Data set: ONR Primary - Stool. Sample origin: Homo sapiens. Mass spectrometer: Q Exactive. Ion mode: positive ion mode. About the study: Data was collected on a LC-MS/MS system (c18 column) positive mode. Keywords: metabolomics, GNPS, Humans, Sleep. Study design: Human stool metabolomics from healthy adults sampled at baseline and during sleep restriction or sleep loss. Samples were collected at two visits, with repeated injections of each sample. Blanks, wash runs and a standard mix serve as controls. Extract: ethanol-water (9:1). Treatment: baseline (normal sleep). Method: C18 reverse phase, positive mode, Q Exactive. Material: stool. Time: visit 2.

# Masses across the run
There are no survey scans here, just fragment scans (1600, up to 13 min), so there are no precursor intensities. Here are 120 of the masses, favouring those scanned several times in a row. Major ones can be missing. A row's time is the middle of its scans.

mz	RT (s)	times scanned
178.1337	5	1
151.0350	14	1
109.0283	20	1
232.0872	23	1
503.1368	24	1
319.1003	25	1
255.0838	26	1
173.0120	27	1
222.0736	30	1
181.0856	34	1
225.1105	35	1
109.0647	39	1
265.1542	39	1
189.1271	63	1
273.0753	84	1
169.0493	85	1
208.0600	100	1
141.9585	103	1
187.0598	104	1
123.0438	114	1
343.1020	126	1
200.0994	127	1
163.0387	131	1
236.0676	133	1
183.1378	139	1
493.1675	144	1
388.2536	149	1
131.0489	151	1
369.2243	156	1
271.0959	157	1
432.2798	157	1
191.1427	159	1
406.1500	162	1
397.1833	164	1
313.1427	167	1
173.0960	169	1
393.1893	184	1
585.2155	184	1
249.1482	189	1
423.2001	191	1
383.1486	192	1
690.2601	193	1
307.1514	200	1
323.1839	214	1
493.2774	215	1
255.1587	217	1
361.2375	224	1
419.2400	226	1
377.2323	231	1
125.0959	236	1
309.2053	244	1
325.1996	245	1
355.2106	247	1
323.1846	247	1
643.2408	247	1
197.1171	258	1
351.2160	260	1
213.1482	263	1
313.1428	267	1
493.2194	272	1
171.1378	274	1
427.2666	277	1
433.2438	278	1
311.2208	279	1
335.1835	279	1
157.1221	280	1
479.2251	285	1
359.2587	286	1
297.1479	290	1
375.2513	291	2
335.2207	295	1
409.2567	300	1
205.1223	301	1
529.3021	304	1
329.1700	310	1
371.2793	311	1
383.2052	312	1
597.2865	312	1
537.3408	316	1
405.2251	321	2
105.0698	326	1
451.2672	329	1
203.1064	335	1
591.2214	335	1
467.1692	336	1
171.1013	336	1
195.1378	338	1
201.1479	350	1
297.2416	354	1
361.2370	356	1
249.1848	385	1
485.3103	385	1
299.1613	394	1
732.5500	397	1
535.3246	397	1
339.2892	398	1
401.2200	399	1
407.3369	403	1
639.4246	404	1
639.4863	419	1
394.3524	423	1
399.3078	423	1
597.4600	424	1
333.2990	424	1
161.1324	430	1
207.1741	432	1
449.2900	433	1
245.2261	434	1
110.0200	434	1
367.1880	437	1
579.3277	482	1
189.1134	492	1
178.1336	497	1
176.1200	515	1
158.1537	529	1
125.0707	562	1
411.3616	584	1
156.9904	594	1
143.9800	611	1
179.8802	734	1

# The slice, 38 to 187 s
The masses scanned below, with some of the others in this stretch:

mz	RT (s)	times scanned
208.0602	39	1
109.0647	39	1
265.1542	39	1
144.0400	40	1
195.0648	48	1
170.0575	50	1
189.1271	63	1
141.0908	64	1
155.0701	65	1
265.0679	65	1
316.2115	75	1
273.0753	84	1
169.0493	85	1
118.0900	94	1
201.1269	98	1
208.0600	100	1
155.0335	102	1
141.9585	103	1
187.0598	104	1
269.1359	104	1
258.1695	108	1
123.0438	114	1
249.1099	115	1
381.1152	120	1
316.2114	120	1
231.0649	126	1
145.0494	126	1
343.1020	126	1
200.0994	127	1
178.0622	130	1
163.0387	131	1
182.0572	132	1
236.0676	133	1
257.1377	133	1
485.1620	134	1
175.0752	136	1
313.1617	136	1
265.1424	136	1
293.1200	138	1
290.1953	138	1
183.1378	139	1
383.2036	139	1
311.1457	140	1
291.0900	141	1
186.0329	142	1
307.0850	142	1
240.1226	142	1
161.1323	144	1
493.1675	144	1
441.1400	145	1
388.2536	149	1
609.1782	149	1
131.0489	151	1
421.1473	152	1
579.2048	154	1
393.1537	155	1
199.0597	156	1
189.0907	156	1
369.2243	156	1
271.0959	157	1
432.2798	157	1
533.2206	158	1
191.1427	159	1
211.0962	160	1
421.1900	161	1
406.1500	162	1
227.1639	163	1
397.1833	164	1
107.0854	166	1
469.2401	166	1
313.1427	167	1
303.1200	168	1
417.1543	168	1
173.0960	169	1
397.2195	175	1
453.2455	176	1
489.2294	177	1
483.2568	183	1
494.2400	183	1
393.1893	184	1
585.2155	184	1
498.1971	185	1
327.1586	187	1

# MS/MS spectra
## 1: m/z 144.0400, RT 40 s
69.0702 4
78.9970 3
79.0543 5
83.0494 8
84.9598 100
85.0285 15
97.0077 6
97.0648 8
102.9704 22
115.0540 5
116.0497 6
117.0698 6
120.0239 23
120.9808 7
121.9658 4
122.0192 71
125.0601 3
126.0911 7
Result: Low-mass fragments fit 85.0285 C4H5O2+, 83.0494 C5H7O+. No confident formula. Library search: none.

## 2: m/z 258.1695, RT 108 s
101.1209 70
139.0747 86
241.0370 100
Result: Tentative composition C13H24NO4+.

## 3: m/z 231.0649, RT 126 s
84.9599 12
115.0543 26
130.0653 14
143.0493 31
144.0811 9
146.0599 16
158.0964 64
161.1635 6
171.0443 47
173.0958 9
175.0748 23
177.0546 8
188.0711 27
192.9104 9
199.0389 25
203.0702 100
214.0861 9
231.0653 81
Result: Tentative composition C13H11O4+. May be an in-source fragment.
Assigned peaks:
- m/z 115.0543 C9H7+
- m/z 143.0493 C10H7O+
- m/z 171.0443 C11H7O2+
- m/z 175.0748 C11H11O2+
- m/z 177.0546 C10H9O3+
- m/z 199.0389 C12H7O3+
- m/z 203.0702 C12H11O3+
- m/z 231.0653 C13H11O4+ precursor

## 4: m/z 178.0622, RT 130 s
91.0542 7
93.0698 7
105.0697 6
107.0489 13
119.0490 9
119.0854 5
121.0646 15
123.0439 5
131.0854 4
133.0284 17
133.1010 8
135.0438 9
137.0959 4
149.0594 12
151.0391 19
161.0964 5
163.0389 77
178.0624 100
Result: Low-mass fragments fit 123.0439 C7H7O2+, 121.0646 C8H9O+, 107.0489 C7H7O+, 105.0697 C8H9+. No confident formula. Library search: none. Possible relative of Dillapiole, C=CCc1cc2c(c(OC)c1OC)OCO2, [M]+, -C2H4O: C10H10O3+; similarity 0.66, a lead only.

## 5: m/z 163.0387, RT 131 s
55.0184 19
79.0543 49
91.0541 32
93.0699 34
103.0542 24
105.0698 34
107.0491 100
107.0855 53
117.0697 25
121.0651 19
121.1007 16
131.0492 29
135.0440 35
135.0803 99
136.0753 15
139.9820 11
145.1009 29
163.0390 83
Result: The ion is C9H7O3+.

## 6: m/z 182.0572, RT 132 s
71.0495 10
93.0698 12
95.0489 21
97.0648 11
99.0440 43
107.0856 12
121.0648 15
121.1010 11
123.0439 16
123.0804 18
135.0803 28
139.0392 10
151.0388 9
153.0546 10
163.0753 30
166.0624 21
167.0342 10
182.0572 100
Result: Low-mass fragments fit 153.0546 C8H9O3+, 139.0392 C7H7O3+, 123.0439 C7H7O2+, 121.0648 C8H9O+, 99.0440 C5H7O2+, 71.0495 C4H7O+. No confident formula. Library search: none.

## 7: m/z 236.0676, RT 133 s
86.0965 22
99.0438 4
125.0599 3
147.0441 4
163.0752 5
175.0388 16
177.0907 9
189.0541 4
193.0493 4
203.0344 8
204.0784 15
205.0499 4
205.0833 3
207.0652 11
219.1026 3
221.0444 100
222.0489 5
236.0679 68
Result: Low-mass fragments fit 86.0965 C5H12N+. Candidate ion formulas, none certain: C8H15NO5P+ 0.44. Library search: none.

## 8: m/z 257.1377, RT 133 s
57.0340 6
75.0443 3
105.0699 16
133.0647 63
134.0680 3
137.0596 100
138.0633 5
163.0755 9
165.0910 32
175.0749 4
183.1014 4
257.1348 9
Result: [M+H]+ of C13H20O5; best candidate, uncertain: 2-[4-(3-Hydroxypropyl)-2-methoxyphenoxy]-1,3-propanediol, COc1cc(CCCO)ccc1OC(CO)CO. Class: Phenol ethers.
Assigned peaks:
- m/z 57.0340 C3H5O+
- m/z 105.0699 C8H9+
- m/z 133.0647 C9H9O+
- m/z 137.0596 C8H9O2+
- m/z 163.0755 C10H11O2+
- m/z 165.0910 C10H13O2+
- m/z 175.0749 C11H11O2+
- m/z 183.1014 C10H15O3+
Ranked candidates for C13H20O5 [M+H]+:
- 0.65 2-[4-(3-Hydroxypropyl)-2-methoxyphenoxy]-1,3-propanediol, COc1cc(CCCO)ccc1OC(CO)CO
- 0.35 other

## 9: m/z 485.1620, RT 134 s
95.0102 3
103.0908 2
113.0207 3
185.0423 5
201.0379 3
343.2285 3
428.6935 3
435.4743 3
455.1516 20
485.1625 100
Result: Tentative composition C20H30NaO12+.
Assigned peaks:
- m/z 95.0102 C3H4NaO2+
- m/z 113.0207 C3H6NaO3+
- m/z 185.0423 C6H10NaO5+
- m/z 455.1516 C19H28NaO11+
- m/z 485.1625 C20H30NaO12+ precursor

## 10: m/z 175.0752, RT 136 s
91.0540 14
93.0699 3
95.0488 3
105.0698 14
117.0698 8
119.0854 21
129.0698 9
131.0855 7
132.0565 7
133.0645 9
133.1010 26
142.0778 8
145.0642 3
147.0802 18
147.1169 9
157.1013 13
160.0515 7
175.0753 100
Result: The ion is C11H11O2+.
Assigned peaks:
- m/z 91.0540 C7H7+
- m/z 93.0699 C7H9+
- m/z 95.0488 C6H7O+
- m/z 105.0698 C8H9+
- m/z 117.0698 C9H9+
- m/z 119.0854 C9H11+
- m/z 129.0698 C10H9+
- m/z 131.0855 C10H11+
- m/z 132.0565 C9H8O+•
- m/z 133.0645 C9H9O+
- m/z 145.0642 C10H9O+
- m/z 147.0802 C10H11O+
- m/z 160.0515 C10H8O2+•
- m/z 175.0753 C11H11O2+ precursor

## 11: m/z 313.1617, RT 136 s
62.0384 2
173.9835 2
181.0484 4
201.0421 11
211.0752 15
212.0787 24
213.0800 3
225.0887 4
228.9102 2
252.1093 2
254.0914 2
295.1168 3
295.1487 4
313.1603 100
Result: Tentative composition C14H26NaO6+. This scan alone may not settle the call.

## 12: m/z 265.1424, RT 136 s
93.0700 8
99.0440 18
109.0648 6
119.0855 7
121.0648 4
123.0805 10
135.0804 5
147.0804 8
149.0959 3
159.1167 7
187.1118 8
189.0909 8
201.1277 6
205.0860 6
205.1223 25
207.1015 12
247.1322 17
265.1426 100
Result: The ion is C15H21O4+. This scan alone may not settle the call.
Assigned peaks:
- m/z 93.0700 C7H9+
- m/z 99.0440 C5H7O2+
- m/z 109.0648 C7H9O+
- m/z 119.0855 C9H11+
- m/z 121.0648 C8H9O+
- m/z 123.0805 C8H11O+
- m/z 135.0804 C9H11O+
- m/z 147.0804 C10H11O+
- m/z 149.0959 C10H13O+
- m/z 159.1167 C12H15+
- m/z 187.1118 C13H15O+
- m/z 189.0909 C12H13O2+
- m/z 201.1277 C14H17O+
- m/z 205.0860 C12H13O3+
- m/z 205.1223 C13H17O2+
- m/z 207.1015 C12H15O3+
- m/z 247.1322 C15H19O3+
- m/z 265.1426 C15H21O4+ precursor

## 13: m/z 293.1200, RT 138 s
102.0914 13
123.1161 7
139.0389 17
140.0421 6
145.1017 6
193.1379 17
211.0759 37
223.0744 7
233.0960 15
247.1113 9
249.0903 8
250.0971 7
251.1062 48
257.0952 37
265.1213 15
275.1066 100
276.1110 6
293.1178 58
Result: Low-mass fragments fit 139.0389 C7H7O3+. No confident formula. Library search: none.

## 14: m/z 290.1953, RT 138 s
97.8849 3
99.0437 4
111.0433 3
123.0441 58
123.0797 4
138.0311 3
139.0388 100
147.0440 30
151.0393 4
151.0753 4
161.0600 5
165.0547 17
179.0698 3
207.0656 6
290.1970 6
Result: Tentative composition C14H28NO5+. This scan alone may not settle the call.
Assigned peaks:
- m/z 123.0441 C7H7O2+
- m/z 139.0388 C7H7O3+
- m/z 147.0440 C9H7O2+
- m/z 151.0753 C9H11O2+
- m/z 290.1970 C14H28NO5+ precursor

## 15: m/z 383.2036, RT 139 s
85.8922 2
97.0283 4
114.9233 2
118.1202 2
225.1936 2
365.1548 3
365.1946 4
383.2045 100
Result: Tentative composition C18H32NaO7+.

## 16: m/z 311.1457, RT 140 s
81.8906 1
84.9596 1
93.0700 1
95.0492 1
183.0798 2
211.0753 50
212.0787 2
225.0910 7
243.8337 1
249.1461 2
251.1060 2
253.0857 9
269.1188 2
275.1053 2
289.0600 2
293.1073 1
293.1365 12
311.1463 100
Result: Tentative composition C14H24NaO6+. This ion alone may not settle the call.

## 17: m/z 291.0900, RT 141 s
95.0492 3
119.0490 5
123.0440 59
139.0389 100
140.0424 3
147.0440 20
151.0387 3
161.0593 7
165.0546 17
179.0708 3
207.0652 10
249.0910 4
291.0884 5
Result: Low-mass fragments fit 139.0389 C7H7O3+, 123.0440 C7H7O2+. No confident formula. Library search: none.

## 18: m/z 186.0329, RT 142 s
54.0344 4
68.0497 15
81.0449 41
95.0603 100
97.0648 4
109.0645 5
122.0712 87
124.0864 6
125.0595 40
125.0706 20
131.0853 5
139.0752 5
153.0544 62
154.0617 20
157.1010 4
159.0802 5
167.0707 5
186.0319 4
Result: The ion is C6H8N3O2S+. This scan alone may not settle the call.
Assigned peaks:
- m/z 68.0497 C4H6N+
- m/z 81.0449 C4H5N2+
- m/z 95.0603 C5H7N2+
- m/z 122.0712 C6H8N3+
- m/z 154.0617 C6H8N3O2+
- m/z 186.0319 C6H8N3O2S+ precursor

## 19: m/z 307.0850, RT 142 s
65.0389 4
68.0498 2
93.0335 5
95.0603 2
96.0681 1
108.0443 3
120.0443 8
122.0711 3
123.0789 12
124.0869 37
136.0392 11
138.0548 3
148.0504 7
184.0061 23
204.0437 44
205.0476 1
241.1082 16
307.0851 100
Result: Likely Cc1cc(C)nc(NS(=O)(=O)c2ccc(NC=O)cc2)n1 (C13H14N4O3S, [M+H]+). Class: Benzene and substituted derivatives.
Assigned peaks:
- m/z 65.0389 C5H5+
- m/z 68.0498 C4H6N+
- m/z 93.0335 C6H5O+
- m/z 95.0603 C5H7N2+
- m/z 108.0443 C6H6NO+
- m/z 120.0443 C7H6NO+ (*c1ccc(NC=O)cc1)
- m/z 122.0711 C6H8N3+ (*Nc1nc(C)cc(C)n1)
- m/z 123.0789 C6H9N3+•
- m/z 124.0869 C6H10N3+ (*Nc1nc(C)cc(C)n1)
- m/z 136.0392 C7H6NO2+
- m/z 138.0548 C7H8NO2+
- m/z 148.0504 C7H6N3O+
- m/z 184.0061 C7H6NO3S+ (*S(=O)(=O)c1ccc(NC=O)cc1)
- m/z 204.0437 C6H10N3O3S+
- m/z 241.1082 C13H13N4O+
- m/z 307.0851 C13H15N4O3S+ precursor
Ranked candidates for C13H14N4O3S [M+H]+:
- 0.73 Cc1cc(C)nc(NS(=O)(=O)c2ccc(NC=O)cc2)n1
- 0.27 other

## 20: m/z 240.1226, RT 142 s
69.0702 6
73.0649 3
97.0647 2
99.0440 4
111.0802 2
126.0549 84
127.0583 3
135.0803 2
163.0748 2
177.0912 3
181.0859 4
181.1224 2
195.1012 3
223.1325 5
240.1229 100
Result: Ion C12H18NO4+, likely [M+H]+ of C12H17NO4; structure open.
Assigned peaks:
- m/z 69.0702 C5H9+
- m/z 99.0440 C5H7O2+
- m/z 126.0549 C6H8NO2+
- m/z 181.0859 C10H13O3+
- m/z 240.1229 C12H18NO4+ precursor
Ranked candidates for C12H17NO4 [M+H]+:
- 0.19 6-(3-hydroxy-2-methyl-4-oxo-1-pyridinyl)hexanoic acid, Cc1c(O)c(=O)ccn1CCCCCC(=O)O
- 0.03 6-(4-hydroxy-2-methyl-6-oxo-1-pyridinyl)hexanoic acid, Cc1cc(O)cc(=O)n1CCCCCC(=O)O
- 0.78 other

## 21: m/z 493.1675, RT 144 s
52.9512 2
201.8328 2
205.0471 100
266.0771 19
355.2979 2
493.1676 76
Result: Tentative composition C22H30NaO11+.
Assigned peaks:
- m/z 205.0471 C9H10NaO4+
- m/z 493.1676 C22H30NaO11+ precursor

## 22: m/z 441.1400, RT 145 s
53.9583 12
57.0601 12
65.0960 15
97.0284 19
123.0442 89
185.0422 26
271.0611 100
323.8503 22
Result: Low-mass fragments fit 123.0442 C7H7O2+, 97.0284 C5H5O2+. No confident formula. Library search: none.

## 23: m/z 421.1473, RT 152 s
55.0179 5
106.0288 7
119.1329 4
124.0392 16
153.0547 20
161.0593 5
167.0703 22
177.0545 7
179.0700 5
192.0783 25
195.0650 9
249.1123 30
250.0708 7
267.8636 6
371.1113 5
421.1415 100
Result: Low-mass fragments fit 167.0703 C9H11O3+, 153.0547 C8H9O3+, 124.0392 C6H6NO2+, 55.0179 C3H3O+. Candidate ion formulas, none certain: C15H26N4O8P+ 0.17. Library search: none.

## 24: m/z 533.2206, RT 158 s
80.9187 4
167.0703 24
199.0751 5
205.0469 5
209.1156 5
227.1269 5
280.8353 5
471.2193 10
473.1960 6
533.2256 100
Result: Losses from the precursor: C12H20O10 to 209.1156. Low-mass fragments fit 167.0703 C9H11O3+. No confident formula. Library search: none.

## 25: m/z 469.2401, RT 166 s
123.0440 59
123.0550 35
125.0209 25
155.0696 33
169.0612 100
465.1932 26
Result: Low-mass fragments fit 169.0612 C7H9N2O3+, 123.0550 C6H7N2O+, 123.0440 C7H7O2+. No confident formula. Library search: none.

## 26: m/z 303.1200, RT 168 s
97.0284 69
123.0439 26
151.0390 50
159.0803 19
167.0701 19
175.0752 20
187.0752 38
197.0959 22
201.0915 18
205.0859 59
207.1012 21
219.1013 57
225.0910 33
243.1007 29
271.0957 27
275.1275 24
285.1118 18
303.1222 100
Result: Low-mass fragments fit 123.0439 C7H7O2+, 97.0284 C5H5O2+. Candidate ion formulas, none certain: C15H20NaO5+ 0.39. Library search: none.

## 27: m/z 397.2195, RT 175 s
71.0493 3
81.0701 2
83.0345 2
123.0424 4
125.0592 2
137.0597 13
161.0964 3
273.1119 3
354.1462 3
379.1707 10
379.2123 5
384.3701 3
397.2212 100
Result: Tentative composition C19H34NaO7+. This scan alone may not settle the call.
Assigned peaks:
- m/z 71.0493 C4H7O+
- m/z 81.0701 C6H9+
- m/z 123.0424 C5H8NaO2+
- m/z 125.0592 C7H9O2+
- m/z 137.0597 C8H9O2+
- m/z 161.0964 C11H13O+
- m/z 397.2212 C19H34NaO7+ precursor

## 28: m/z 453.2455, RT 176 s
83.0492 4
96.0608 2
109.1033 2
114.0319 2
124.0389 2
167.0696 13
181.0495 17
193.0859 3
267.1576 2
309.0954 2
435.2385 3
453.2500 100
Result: Low-mass fragments fit 124.0389 C6H6NO2+, 83.0492 C5H7O+. No confident formula. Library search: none.

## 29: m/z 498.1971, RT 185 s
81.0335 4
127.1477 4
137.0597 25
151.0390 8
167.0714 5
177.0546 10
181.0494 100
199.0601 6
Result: Candidate ion formulas, none certain: C23H32NO11+ 0.55. Top candidate: [M+NH4]+ of C23H28O11. Under C23H32NO11+: peaks explained: 199.0601 C9H11O5+, 181.0494 C9H9O4+, 177.0546 C10H9O3+, 151.0390 C8H7O3+, 137.0597 C8H9O2+, 127.1477 C9H19+, 81.0335 C5H5O+. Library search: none.

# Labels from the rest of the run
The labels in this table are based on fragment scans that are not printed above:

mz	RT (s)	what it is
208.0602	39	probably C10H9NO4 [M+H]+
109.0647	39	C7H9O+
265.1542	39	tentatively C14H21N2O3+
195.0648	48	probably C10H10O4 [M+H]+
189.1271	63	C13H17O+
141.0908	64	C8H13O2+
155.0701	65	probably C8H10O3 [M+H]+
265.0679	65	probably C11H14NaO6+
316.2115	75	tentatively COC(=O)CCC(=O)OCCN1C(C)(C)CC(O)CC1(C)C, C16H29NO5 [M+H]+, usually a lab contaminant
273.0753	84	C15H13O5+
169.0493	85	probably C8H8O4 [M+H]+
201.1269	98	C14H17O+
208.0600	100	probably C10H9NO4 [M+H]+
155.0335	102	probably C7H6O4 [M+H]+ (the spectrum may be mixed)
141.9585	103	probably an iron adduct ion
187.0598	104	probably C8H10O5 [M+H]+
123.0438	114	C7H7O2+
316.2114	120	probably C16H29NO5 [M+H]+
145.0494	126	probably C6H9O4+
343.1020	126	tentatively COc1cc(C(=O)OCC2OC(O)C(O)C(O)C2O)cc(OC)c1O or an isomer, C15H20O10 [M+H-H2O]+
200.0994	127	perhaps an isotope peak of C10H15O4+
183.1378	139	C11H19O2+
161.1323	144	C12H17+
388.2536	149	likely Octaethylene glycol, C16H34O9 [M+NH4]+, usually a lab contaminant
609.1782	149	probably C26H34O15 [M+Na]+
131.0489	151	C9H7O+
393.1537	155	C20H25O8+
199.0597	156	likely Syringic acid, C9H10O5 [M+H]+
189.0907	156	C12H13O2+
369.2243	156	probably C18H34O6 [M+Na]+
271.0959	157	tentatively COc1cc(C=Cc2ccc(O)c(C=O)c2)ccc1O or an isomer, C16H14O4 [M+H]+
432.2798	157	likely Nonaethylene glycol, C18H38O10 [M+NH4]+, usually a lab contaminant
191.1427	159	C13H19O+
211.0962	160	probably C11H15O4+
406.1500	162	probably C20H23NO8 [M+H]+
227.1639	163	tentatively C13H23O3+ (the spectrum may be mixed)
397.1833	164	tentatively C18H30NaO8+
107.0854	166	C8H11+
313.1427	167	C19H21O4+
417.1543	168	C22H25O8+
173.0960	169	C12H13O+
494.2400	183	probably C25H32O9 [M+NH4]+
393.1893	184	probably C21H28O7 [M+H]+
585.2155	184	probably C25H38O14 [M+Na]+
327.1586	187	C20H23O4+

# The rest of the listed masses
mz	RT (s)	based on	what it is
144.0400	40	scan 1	no label
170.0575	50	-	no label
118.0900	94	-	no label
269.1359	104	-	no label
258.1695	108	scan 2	tentatively C13H24NO4+
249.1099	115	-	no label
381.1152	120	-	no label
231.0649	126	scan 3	tentatively C13H11O4+
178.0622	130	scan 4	no label
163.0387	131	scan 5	probably C9H7O3+
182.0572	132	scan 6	no label
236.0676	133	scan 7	no label
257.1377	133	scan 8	tentatively 2-[4-(3-Hydroxypropyl)-2-methoxyphenoxy]-1,3-propanediol, C13H20O5 [M+H]+
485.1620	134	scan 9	tentatively C20H30NaO12+
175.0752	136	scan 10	C11H11O2+
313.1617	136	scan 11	tentatively C14H26NaO6+
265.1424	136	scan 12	probably C15H21O4+
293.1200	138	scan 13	no label
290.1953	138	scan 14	tentatively C14H28NO5+
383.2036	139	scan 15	tentatively C18H32NaO7+
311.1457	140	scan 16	tentatively C14H24NaO6+
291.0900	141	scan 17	no label
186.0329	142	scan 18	probably C6H8N3O2S+
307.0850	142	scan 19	likely Cc1cc(C)nc(NS(=O)(=O)c2ccc(NC=O)cc2)n1, C13H14N4O3S [M+H]+
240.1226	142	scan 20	probably C12H17NO4 [M+H]+
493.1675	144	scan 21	tentatively C22H30NaO11+
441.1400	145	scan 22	no label
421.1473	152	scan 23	no label
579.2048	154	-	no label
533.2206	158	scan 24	no label
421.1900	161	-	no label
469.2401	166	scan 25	no label
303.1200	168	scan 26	no label
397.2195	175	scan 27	tentatively C19H34NaO7+
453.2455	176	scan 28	no label
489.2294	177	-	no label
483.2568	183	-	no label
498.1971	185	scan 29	no label